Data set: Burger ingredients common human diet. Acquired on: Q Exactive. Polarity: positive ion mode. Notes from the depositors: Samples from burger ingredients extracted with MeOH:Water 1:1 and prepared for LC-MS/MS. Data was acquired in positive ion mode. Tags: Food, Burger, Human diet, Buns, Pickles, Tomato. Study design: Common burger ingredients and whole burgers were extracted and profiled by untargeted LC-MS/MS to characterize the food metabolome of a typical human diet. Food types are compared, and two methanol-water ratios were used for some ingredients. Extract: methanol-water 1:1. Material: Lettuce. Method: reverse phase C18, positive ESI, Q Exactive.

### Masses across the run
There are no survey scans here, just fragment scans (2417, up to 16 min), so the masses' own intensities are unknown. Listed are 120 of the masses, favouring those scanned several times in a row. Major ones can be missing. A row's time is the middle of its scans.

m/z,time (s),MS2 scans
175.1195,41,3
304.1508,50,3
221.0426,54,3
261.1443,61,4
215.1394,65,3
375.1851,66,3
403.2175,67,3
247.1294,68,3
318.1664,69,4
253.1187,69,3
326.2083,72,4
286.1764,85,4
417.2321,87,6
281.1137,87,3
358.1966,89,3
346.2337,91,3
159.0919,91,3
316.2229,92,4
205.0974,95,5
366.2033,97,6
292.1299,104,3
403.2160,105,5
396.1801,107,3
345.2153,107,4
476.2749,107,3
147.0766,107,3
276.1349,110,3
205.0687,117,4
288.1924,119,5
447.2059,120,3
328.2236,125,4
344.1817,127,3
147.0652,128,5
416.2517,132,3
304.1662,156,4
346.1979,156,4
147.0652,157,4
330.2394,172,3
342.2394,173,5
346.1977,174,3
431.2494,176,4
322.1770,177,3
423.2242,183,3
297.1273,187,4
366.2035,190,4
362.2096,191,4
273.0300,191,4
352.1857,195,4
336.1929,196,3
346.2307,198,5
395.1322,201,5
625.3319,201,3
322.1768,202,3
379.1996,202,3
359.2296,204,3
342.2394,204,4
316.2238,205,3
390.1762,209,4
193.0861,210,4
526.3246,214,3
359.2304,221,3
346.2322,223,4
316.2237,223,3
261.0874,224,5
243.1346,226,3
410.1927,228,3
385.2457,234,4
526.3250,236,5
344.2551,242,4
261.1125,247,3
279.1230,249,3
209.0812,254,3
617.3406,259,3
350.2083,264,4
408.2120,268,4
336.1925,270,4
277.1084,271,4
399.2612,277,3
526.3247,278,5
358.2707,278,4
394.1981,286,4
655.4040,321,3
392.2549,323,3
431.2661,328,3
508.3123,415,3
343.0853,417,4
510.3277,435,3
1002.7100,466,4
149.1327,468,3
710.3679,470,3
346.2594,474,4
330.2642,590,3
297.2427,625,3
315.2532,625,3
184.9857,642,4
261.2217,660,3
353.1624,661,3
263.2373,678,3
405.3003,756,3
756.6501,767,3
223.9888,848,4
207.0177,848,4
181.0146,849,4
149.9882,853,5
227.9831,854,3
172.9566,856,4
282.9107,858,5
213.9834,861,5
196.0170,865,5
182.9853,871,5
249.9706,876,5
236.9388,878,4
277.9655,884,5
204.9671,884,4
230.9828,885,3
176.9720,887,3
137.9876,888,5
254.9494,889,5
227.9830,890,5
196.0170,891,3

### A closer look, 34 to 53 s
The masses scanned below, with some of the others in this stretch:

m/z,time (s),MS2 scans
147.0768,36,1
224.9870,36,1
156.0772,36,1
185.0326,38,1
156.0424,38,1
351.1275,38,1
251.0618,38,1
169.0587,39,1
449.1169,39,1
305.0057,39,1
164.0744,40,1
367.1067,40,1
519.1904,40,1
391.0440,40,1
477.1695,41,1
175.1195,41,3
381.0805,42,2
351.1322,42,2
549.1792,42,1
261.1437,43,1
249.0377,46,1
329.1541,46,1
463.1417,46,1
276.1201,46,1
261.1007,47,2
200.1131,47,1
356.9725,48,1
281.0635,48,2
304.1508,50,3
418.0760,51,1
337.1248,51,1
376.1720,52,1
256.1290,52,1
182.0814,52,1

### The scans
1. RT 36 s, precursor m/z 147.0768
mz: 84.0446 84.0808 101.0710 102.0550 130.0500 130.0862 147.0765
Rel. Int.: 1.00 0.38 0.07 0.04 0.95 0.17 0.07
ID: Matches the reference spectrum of Glutamine. Formula C5H10N2O3, ion [M+H]+, structure NC(=O)CCC(N)C(=O)O. Regioisomers cannot be ruled out by MS2.
Peak formulas, by exact mass:
  84.0446: C4H6NO+
  101.0710: C4H9N2O+
  102.0550: C4H8NO2+
  130.0500: C5H8NO3+
  147.0765: precursor

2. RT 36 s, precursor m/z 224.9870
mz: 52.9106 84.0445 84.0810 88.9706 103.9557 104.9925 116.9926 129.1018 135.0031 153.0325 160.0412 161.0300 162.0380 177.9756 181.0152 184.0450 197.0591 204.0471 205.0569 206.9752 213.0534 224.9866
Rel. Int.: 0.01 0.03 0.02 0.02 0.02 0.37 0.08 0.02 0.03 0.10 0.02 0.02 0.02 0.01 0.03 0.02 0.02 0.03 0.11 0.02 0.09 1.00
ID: Unassigned.

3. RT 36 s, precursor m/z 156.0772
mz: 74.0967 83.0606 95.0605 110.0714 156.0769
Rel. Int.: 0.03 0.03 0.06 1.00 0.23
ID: histidine, NC(Cc1c[nH]cn1)C(=O)O; C6H9N3O2, [M+H]+. No standard was run. (p = 0.91).
Chance of each structure for C6H9N3O2 [M+H]+:
  91% histidine, NC(Cc1c[nH]cn1)C(=O)O
  9% other
Peak formulas, by exact mass:
  95.0605: C5H7N2+
  110.0714: C5H8N3+ histidine immonium
  156.0769: precursor

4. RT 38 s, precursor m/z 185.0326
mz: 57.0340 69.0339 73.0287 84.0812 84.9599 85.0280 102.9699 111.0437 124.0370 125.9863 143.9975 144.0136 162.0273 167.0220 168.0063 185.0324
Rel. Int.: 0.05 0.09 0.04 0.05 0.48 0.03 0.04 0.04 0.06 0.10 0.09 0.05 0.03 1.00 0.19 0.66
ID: Comes out with scan 1, and together they fit one molecule, C5H10N2O3, as [M+H]+ there and [M+K]+ here. [M+K]+ of C5H10N2O3, probably Glutamine, NC(=O)CCC(N)C(=O)O. Another ion of the same compound would help confirm this. (p = 0.87).
Peak formulas, by exact mass:
  57.0340: C3H5O+
  69.0339: C4H5O+
  73.0287: C3H5O2+
  102.9699: C3KN2+
  167.0220: C5H8KN2O2+
  168.0063: C5H7KNO3+
  185.0324: precursor

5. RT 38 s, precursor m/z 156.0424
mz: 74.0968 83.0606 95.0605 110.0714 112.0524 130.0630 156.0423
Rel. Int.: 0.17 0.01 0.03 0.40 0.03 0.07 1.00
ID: Not annotated.

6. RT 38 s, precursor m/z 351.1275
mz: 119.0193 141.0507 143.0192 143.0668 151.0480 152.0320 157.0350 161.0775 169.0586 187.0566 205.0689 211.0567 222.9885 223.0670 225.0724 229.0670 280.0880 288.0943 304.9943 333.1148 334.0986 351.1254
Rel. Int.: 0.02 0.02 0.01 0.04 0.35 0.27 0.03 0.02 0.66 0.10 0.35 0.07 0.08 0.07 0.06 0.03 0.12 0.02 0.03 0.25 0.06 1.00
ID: Ranked ion formulas (unconfirmed): C13H20N4NaO6+ 0.14. Precursor loses C6H10O4 to 205.0689.

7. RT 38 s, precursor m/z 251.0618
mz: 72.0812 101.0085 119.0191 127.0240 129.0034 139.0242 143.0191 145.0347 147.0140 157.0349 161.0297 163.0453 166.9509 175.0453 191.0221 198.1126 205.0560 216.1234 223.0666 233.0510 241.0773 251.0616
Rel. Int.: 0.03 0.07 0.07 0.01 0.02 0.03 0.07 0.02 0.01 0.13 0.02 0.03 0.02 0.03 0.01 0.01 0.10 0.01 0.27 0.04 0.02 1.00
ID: Precursor loses H2O to 233.0510, CO to 223.0666, CH2O2 to 205.0560, C5H8O4 to 119.0191.

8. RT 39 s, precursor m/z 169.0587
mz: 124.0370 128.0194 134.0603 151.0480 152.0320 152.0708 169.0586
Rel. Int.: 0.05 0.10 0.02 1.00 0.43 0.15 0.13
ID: Comes out with scan 1, and the two masses fit one molecule, C5H10N2O3, as [M+H]+ there and [M+Na]+ here. Glutamine, NC(=O)CCC(N)C(=O)O; C5H10N2O3, [M+Na]+. No standard was run. (p = 0.92).
Chance of each structure for C5H10N2O3 [M+Na]+:
  92% Glutamine, NC(=O)CCC(N)C(=O)O
  8% other
Peak formulas, by exact mass:
  124.0370: C4H7NNaO2+
  151.0480: C5H8N2NaO2+
  152.0320: C5H7NNaO3+
  169.0586: precursor

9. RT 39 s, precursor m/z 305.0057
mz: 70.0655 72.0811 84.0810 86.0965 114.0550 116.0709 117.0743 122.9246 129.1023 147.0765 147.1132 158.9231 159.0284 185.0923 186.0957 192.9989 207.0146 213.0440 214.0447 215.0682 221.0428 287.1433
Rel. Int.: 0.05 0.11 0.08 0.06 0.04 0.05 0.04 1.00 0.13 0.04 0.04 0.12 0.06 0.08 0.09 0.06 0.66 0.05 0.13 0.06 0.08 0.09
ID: Low-mass fragments fit 86.0965 C5H12N+, 84.0810 C5H10N+, 72.0811 C4H10N+, 70.0655 C4H8N+.

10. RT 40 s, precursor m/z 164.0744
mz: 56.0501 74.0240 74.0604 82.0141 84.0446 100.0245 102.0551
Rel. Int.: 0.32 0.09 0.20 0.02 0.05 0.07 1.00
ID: Putatively S-methylmethionine (C6H14NO2S, [M]+): C[S+](C)CCC(N)C(=O)O.
Peak formulas, by exact mass:
  56.0501: C3H6N+
  74.0240: C2H4NO2+
  74.0604: C3H8NO+
  84.0446: C4H6NO+
  102.0551: C4H8NO2+

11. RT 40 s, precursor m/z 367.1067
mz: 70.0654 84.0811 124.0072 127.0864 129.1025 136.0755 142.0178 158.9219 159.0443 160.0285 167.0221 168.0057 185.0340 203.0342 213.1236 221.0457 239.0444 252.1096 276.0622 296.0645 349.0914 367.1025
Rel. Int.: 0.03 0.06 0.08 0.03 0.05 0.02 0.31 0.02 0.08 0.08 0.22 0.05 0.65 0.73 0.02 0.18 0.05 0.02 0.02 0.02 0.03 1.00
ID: Low-mass fragments fit 129.1025 C6H13N2O+, 84.0811 C5H10N+.

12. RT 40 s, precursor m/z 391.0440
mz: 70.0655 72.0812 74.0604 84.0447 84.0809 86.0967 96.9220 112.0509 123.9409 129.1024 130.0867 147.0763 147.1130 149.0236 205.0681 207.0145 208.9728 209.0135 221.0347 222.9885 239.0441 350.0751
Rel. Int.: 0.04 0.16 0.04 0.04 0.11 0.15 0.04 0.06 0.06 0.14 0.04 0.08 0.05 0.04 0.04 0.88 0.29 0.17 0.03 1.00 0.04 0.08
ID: Low-mass fragments fit 147.0763 C5H11N2O3+, 129.1024 C6H13N2O+, 112.0509 C4H6N3O+, 86.0967 C5H12N+, 84.0809 C5H10N+, 72.0812 C4H10N+. Possible markers: 86.0967 (leucine or isoleucine immonium).

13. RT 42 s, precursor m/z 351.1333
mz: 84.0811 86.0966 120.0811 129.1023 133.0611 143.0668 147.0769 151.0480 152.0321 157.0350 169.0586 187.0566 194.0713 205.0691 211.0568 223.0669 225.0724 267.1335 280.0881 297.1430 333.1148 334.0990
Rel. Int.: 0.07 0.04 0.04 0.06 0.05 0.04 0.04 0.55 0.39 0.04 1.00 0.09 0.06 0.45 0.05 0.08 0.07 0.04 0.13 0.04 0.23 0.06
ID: Low-mass fragments fit 129.1023 C6H13N2O+, 84.0811 C5H10N+.

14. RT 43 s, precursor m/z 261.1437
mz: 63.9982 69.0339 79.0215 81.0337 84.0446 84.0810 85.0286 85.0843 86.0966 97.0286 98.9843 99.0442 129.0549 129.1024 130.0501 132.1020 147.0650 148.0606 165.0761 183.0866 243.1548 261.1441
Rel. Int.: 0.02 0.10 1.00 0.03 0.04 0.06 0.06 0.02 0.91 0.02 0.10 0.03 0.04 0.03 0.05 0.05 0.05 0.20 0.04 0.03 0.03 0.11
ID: Tentative composition C11H21N2O5+. This scan alone may not settle the call. (p = 0.61).
Peak formulas, by exact mass:
  69.0339: C4H5O+
  84.0446: C4H6NO+
  84.0810: C5H10N+
  85.0286: C4H5O2+
  86.0966: C5H12N+
  129.0549: C6H9O3+
  130.0501: C5H8NO3+
  132.1020: C6H14NO2+
  147.0650: C6H11O4+
  148.0606: C5H10NO4+
  261.1441: precursor

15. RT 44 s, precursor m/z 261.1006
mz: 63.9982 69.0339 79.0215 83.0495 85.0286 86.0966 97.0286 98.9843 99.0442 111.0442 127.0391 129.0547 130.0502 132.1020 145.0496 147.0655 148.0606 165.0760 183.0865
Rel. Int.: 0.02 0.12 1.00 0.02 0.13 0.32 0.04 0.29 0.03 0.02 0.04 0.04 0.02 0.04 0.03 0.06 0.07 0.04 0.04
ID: Low-mass fragments fit 86.0966 C5H12N+, 85.0286 C4H5O2+, 69.0339 C4H5O+. Possible markers: 86.0966 (leucine or isoleucine immonium).

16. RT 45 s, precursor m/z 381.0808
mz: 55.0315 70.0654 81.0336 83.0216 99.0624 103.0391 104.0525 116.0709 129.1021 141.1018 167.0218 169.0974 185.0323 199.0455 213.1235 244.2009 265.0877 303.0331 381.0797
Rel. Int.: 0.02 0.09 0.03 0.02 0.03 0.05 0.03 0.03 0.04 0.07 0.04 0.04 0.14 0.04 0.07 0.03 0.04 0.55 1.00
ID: Precursor loses C6H6 to 303.0331. Low-mass fragments fit 169.0974 C8H13N2O2+, 129.1021 C6H13N2O+, 116.0709 C5H10NO2+, 103.0391 C4H7O3+, 70.0654 C4H8N+. Possible markers: 70.0654 (proline immonium).

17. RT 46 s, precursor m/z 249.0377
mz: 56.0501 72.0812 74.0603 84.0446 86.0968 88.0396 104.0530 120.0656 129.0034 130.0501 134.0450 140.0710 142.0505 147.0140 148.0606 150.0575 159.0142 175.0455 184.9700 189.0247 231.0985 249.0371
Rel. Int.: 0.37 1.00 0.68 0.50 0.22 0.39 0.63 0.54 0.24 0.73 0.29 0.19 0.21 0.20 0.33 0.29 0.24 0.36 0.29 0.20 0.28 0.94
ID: Low-mass fragments fit 142.0505 C6H8NO3+, 130.0501 C5H8NO3+, 120.0656 C4H10NO3+, 88.0396 C3H6NO2+, 84.0446 C4H6NO+, 74.0603 C3H8NO+, 72.0812 C4H10N+, 56.0501 C3H6N+. Possible markers: 84.0446 (glutamate or glutamine fragment).

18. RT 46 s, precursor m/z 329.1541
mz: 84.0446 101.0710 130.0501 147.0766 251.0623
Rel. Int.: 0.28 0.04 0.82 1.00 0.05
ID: Ranked ion formulas (unconfirmed): C15H25N2O4S+ 0.12. Low-mass fragments fit 147.0766 C5H11N2O3+, 130.0501 C5H8NO3+, 84.0446 C4H6NO+. Possible markers: 84.0446 (glutamate or glutamine fragment).

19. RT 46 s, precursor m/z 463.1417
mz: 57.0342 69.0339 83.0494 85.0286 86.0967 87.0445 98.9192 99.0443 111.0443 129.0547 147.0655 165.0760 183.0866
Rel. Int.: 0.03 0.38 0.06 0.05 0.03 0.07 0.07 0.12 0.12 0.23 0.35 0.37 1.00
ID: Ranked ion formulas (unconfirmed): C14H27N2O15+ 0.18; C15H31N2O10S2+ 0.10; C23H27O8S+ 0.09. Low-mass fragments fit 165.0760 C6H13O5+, 147.0655 C6H11O4+, 129.0547 C6H9O3+, 111.0443 C6H7O2+, 99.0443 C5H7O2+, 87.0445 C4H7O2+, 83.0494 C5H7O+, 69.0339 C4H5O+.

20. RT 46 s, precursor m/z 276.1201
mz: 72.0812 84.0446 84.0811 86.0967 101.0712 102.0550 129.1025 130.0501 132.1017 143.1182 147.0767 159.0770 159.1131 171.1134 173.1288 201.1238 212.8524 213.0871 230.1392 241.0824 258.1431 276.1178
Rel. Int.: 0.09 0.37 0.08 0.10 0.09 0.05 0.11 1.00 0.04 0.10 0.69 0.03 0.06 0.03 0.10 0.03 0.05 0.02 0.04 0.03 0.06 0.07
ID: The ion is C10H18N3O6+. (p = 1.00). Class: Carboxylic acids and derivatives.
Peak formulas, by exact mass:
  72.0812: C4H10N+
  84.0446: C4H6NO+
  84.0811: C5H10N+
  86.0967: C5H12N+
  101.0712: C4H9N2O+
  102.0550: C4H8NO2+
  129.1025: C6H13N2O+
  130.0501: C5H8NO3+
  132.1017: C6H14NO2+
  143.1182: C7H15N2O+
  147.0767: C5H11N2O3+
  159.1131: C7H15N2O2+
  173.1288: C8H17N2O2+
  276.1178: precursor

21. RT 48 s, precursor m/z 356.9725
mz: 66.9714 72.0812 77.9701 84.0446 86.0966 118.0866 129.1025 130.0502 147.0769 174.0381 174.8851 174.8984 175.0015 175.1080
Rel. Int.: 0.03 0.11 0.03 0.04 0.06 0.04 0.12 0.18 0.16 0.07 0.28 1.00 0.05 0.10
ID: Low-mass fragments fit 147.0769 C5H11N2O3+, 130.0502 C5H8NO3+, 129.1025 C6H13N2O+, 86.0966 C5H12N+, 72.0812 C4H10N+.

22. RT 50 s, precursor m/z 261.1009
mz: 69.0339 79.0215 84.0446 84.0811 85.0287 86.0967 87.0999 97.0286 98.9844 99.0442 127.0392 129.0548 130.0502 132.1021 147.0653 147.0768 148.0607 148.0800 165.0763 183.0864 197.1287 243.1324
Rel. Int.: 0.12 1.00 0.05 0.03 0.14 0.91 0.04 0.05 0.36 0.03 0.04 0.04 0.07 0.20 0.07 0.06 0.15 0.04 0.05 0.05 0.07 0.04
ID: Low-mass fragments fit 147.0768 C5H11N2O3+, 132.1021 C6H14NO2+, 130.0502 C5H8NO3+, 86.0967 C5H12N+, 85.0287 C4H5O2+, 84.0446 C4H6NO+, 69.0339 C4H5O+. Possible markers: 86.0967 (leucine or isoleucine immonium).

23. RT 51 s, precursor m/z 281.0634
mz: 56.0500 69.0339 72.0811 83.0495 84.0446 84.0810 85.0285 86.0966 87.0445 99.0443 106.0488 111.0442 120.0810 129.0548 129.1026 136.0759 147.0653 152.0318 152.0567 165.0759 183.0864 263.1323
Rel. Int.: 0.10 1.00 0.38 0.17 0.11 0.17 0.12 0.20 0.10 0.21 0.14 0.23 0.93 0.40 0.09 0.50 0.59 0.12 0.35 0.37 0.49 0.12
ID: Precursor loses H3PO4 to 183.0864. Low-mass fragments fit 147.0653 C6H11O4+, 129.1026 C6H13N2O+, 129.0548 C6H9O3+, 111.0442 C6H7O2+, 99.0443 C5H7O2+, 87.0445 C4H7O2+, 85.0285 C4H5O2+, 84.0446 C4H6NO+, 83.0495 C5H7O+, 72.0811 C4H10N+, 69.0339 C4H5O+, 56.0500 C3H6N+.

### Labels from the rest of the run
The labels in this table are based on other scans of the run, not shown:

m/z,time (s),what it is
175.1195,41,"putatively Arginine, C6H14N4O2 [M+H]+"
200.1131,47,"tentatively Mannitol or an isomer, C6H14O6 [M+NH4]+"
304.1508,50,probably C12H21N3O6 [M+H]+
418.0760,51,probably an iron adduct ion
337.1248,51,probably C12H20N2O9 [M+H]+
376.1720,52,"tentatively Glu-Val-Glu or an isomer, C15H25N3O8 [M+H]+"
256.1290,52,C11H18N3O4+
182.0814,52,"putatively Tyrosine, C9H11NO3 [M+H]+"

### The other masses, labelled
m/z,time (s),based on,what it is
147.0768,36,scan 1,"putatively Glutamine, C5H10N2O3 [M+H]+"
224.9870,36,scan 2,not assigned
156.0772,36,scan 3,"histidine, C6H9N3O2 [M+H]+"
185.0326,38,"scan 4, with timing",probably [M+K]+ of the molecule that gives 147.0768 (putatively Glutamine)
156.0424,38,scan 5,not assigned
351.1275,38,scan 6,not assigned
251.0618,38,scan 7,not assigned
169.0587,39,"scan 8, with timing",probably [M+Na]+ of the molecule that gives 147.0768 (putatively Glutamine)
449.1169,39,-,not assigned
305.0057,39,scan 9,not assigned
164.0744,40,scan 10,"putatively S-methylmethionine, C6H14NO2S [M]+"
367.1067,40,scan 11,not assigned
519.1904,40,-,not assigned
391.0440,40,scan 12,not assigned
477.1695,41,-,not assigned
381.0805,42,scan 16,not assigned
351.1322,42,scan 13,not assigned
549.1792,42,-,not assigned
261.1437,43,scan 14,tentatively C11H21N2O5+
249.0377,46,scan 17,not assigned
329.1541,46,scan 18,not assigned
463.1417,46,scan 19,not assigned
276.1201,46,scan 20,C10H18N3O6+
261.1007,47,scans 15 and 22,not assigned
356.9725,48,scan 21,not assigned
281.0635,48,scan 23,not assigned

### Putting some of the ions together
- At 36 s, 3 masses probably come from one molecule, putatively Glutamine (C5H10N2O3): 147.0768 [M+H]+, 169.0587 [M+Na]+ and 185.0326 [M+K]+.